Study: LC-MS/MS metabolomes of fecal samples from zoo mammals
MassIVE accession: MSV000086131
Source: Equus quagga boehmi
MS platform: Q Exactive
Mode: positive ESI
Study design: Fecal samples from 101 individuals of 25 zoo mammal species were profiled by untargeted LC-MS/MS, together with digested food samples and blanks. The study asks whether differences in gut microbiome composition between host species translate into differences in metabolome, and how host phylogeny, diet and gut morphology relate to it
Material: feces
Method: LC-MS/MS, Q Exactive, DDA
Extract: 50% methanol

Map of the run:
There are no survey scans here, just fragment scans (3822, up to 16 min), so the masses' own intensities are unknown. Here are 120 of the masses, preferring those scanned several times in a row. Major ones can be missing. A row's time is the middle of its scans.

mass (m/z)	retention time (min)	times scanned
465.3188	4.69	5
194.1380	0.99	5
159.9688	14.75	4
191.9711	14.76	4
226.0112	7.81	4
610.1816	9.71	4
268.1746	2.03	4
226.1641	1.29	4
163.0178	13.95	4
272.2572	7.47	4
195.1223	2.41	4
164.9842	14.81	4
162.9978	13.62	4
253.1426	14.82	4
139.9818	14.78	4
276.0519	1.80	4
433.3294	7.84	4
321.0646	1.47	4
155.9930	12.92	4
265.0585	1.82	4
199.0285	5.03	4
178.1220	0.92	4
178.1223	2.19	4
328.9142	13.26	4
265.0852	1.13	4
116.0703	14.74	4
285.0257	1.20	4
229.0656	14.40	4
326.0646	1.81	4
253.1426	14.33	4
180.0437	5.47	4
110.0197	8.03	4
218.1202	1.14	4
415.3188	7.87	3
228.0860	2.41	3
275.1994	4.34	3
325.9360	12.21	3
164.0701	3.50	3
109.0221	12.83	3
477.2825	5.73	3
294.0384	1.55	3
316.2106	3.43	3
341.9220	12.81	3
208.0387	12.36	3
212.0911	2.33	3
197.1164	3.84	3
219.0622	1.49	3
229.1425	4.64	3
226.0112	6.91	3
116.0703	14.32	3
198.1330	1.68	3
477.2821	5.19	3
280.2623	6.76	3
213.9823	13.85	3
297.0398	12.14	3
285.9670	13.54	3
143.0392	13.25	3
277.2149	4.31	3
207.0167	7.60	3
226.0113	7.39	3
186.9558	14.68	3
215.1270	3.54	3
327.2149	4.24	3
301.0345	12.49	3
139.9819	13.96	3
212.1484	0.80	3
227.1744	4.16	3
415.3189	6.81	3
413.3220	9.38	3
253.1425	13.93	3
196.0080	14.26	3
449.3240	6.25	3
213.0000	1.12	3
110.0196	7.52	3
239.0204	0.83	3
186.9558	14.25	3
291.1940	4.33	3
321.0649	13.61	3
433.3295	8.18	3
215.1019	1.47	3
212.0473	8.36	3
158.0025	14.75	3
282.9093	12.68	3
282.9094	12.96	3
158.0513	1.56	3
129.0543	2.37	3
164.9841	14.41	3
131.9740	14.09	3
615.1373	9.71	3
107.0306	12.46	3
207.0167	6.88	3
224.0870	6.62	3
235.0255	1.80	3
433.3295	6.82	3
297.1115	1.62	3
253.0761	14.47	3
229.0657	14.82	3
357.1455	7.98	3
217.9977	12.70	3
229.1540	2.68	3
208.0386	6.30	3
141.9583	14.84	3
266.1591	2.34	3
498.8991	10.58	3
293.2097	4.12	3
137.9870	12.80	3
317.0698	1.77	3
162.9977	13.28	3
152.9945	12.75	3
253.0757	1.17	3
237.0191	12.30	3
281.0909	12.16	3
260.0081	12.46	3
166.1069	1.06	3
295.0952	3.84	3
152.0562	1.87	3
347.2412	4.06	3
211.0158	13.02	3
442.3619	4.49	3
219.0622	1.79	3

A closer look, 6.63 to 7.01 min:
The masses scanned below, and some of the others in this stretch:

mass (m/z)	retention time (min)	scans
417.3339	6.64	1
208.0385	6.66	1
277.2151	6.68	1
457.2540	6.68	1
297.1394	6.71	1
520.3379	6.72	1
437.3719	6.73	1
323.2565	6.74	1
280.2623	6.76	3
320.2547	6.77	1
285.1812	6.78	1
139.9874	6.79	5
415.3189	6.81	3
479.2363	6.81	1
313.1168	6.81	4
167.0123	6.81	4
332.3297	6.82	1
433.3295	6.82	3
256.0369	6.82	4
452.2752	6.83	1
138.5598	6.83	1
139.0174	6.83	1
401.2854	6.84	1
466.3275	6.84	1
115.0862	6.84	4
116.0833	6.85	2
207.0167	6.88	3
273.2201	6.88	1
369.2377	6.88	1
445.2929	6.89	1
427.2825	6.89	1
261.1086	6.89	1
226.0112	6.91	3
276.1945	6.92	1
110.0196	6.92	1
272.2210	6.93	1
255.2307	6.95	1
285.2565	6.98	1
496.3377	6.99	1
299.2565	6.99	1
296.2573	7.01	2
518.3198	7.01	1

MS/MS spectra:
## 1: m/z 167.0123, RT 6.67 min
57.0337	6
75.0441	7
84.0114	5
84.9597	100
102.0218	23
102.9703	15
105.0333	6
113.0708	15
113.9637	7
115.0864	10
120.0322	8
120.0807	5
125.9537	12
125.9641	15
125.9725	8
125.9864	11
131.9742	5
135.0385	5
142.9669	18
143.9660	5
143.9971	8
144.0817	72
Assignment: Probably not a sample metabolite as such: calcium adduct ion, CaC5H7N2O2+.

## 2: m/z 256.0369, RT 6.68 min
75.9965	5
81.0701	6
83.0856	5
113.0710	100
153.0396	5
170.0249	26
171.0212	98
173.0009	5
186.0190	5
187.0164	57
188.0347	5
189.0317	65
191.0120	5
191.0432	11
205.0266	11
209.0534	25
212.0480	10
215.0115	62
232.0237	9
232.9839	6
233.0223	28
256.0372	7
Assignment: Losses from the precursor: CO2 to 212.0480. By mass alone: 113.0710 C5H9N2O+, 81.0701 C6H9+. No confident formula. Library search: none.

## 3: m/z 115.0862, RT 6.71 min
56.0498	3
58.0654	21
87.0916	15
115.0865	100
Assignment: Likely formula C5H10N2O ([M+H]+, ion C5H11N2O+).
Possible structures for C5H10N2O [M+H]+ (probability):
  1,3-Dimethyl-2-imidazolidinone, CN1CCN(C)C1=O: 34%
  1-methylpiperazin-2-one, CN1CCNCC1=O: 7%
  not listed: 59%
Fragment ions:
  56.0498: C3H6N+ (loss of C2H5NO)
  58.0654: C3H8N+ (loss of C2H3NO)
  87.0916: C4H11N2+ (loss of CO)
  115.0865: precursor

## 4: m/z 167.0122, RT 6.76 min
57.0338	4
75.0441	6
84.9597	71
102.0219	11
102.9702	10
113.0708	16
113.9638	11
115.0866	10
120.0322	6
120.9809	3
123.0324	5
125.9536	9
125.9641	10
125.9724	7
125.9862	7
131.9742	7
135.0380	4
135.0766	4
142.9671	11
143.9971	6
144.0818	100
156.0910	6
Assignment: Probably not a sample metabolite as such: calcium adduct ion, CaC5H7N2O2+.

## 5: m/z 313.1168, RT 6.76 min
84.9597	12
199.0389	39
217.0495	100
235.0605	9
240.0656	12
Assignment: Ranked ion formulas (unconfirmed): C17H17N2O4+ 0.86. The first would be C17H16N2O4 as [M+H]+. Assuming C17H17N2O4+: fragment formulas: 240.0656 C14H10NO3+, 217.0495 C12H9O4+, 199.0389 C12H7O3+. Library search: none.

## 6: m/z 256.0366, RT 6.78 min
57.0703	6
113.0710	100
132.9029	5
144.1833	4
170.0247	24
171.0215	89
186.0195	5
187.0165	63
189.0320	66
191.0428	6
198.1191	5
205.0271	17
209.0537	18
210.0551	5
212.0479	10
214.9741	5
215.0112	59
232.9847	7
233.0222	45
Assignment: Losses from the precursor: CO2 to 212.0479. No confident formula. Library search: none.

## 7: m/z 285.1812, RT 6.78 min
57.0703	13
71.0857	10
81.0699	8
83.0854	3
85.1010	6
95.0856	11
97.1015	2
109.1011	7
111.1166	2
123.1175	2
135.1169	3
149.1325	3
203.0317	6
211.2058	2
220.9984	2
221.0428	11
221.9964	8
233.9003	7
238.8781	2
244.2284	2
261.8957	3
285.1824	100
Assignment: Composition C17H26NaO2+; not identified further. This ion alone may not settle the call.
Fragment ions:
  57.0703: C4H9+
  71.0857: C5H11+
  81.0699: C6H9+
  83.0854: C6H11+
  85.1010: C6H13+
  95.0856: C7H11+
  97.1015: C7H13+
  109.1011: C8H13+
  111.1166: C8H15+
  123.1175: C9H15+
  135.1169: C10H15+
  149.1325: C11H17+
  285.1824: precursor

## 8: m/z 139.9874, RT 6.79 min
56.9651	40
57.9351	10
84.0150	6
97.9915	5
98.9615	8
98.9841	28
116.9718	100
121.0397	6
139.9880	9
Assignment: Reads as inorganic or metal-containing ion.

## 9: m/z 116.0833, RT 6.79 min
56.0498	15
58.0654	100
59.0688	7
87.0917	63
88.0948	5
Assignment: By mass alone: 58.0654 C3H8N+, 56.0498 C3H6N+. No confident formula. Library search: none.

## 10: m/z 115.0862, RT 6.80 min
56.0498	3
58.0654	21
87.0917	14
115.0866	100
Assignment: Likely formula C5H10N2O ([M+H]+, ion C5H11N2O+).
Possible structures for C5H10N2O [M+H]+ (probability):
  1,3-Dimethyl-2-imidazolidinone, CN1CCN(C)C1=O: 34%
  1-methylpiperazin-2-one, CN1CCNCC1=O: 7%
  not listed: 59%
Fragment ions:
  56.0498: C3H6N+ (loss of C2H5NO)
  58.0654: C3H8N+ (loss of C2H3NO)
  87.0917: C4H11N2+ (loss of CO)
  115.0866: precursor

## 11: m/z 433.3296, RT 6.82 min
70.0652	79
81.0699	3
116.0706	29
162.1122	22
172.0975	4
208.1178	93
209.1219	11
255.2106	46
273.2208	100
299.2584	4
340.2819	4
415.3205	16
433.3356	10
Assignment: Losses from the precursor: H2O to 415.3205. By mass alone: 162.1122 C7H16NO3+, 116.0706 C5H10NO2+, 70.0652 C4H8N+. No confident formula. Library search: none.

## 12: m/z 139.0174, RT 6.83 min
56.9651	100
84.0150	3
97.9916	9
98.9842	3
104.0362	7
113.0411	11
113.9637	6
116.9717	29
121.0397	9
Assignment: Probably not a sample metabolite as such: calcium adduct ion, CaC4H7N2O+.

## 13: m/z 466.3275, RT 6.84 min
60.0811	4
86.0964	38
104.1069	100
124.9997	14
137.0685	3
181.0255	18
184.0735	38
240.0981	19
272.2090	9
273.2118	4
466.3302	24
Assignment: Likely formula C23H48NO6P ([M+H]+, ion C23H49NO6P+). Likely class: Glycerophospholipids.
Fragment ions:
  86.0964: C5H12N+
  104.1069: C5H14NO+
  124.9997: C2H6O4P+
  181.0255: C5H10O5P+
  184.0735: C5H15NO4P+
  466.3302: precursor

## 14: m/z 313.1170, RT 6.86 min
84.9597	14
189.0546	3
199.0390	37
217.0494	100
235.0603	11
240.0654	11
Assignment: Ranked ion formulas (unconfirmed): C17H17N2O4+ 0.88. The first would be C17H16N2O4 as [M+H]+. Assuming C17H17N2O4+: fragments: 240.0654 C14H10NO3+, 217.0494 C12H9O4+, 199.0390 C12H7O3+. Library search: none.

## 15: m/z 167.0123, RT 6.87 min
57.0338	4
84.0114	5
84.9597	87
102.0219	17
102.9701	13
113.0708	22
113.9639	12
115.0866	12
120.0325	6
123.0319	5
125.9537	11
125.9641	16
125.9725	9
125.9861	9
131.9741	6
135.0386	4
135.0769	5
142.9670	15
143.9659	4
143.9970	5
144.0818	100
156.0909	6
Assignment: Probably not a sample metabolite as such: calcium adduct ion, CaC5H7N2O2+.

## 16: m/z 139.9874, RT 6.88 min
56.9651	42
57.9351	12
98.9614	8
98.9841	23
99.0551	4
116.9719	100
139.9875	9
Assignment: Reads as inorganic or metal-containing ion.

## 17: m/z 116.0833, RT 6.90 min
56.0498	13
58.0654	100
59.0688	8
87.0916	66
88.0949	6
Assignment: By mass alone: 58.0654 C3H8N+, 56.0498 C3H6N+. No confident formula. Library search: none.

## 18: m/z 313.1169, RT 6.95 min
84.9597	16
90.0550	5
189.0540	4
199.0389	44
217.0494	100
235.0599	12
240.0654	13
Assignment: Ranked ion formulas (unconfirmed): C17H17N2O4+ 0.90. The first would be C17H16N2O4 as [M+H]+. Assuming C17H17N2O4+: fragment formulas: 240.0654 C14H10NO3+, 217.0494 C12H9O4+, 199.0389 C12H7O3+, 189.0540 C11H9O3+, 90.0550 C3H8NO2+. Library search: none.

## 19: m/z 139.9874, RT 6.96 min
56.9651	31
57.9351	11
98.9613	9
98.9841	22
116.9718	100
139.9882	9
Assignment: Reads as inorganic or metal-containing ion.

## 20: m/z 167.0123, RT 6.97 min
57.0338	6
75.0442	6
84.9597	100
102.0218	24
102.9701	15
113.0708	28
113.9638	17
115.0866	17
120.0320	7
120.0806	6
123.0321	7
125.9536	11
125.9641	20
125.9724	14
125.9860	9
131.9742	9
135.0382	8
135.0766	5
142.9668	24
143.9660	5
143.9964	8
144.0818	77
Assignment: Probably not a sample metabolite as such: calcium adduct ion, CaC5H7N2O2+.

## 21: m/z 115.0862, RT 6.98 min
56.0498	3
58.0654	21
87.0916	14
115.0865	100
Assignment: Likely formula C5H10N2O ([M+H]+, ion C5H11N2O+).
Possible structures for C5H10N2O [M+H]+ (probability):
  1,3-Dimethyl-2-imidazolidinone, CN1CCN(C)C1=O: 34%
  1-methylpiperazin-2-one, CN1CCNCC1=O: 7%
  not listed: 59%
Fragment ions:
  56.0498: C3H6N+ (loss of C2H5NO)
  58.0654: C3H8N+ (loss of C2H3NO)
  87.0916: C4H11N2+ (loss of CO)
  115.0865: precursor

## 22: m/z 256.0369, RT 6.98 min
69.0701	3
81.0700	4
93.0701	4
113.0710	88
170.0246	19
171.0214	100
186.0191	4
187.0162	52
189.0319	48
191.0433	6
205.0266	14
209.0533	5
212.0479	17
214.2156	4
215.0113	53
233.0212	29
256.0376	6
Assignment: Losses from the precursor: CO2 to 212.0479. By mass alone: 113.0710 C5H9N2O+. No confident formula. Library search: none.

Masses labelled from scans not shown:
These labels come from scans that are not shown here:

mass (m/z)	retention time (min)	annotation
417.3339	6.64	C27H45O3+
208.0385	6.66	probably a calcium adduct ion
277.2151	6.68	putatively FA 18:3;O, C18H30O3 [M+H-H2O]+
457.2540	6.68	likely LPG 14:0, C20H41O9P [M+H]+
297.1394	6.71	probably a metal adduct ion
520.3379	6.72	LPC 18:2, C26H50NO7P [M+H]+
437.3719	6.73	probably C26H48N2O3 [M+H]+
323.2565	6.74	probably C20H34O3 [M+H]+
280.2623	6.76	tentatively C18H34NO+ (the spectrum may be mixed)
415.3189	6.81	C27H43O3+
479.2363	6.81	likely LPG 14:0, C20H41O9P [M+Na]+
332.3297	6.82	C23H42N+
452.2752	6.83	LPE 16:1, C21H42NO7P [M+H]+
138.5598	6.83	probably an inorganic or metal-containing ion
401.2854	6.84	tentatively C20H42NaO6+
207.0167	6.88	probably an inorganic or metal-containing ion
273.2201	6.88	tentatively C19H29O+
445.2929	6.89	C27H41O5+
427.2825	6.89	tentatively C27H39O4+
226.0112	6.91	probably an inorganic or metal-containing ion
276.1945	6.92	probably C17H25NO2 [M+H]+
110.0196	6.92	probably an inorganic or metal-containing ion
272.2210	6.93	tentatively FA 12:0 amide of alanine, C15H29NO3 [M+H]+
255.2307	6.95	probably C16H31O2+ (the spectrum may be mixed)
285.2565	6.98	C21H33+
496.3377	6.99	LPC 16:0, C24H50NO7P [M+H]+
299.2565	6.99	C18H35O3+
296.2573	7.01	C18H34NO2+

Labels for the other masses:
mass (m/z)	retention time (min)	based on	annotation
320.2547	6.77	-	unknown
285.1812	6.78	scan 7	probably C17H26NaO2+
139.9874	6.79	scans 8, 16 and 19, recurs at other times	probably an inorganic or metal-containing ion (perhaps background, or a peak's tail)
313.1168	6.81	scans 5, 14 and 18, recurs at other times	unknown (perhaps background, or a peak's tail)
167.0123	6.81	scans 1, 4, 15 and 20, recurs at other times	probably a calcium adduct ion (perhaps background, or a peak's tail)
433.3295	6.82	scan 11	unknown
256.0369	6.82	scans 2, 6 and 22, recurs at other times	unknown (perhaps background, or a peak's tail)
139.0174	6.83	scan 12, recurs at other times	probably a calcium adduct ion (perhaps background, or a peak's tail)
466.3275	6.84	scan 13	probably C23H48NO6P [M+H]+
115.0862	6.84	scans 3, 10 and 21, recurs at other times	probably C5H10N2O [M+H]+ (perhaps background, or a peak's tail)
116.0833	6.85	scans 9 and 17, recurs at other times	unknown (perhaps background, or a peak's tail)
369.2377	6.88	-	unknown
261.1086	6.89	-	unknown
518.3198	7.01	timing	probably [M+Na]+ of the molecule that gives 496.3377 (LPC 16:0)

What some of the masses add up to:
- At 6.99 min, 2 masses probably come from one molecule, LPC 16:0 (C24H50NO7P): 496.3377 [M+H]+ and 518.3198 [M+Na]+.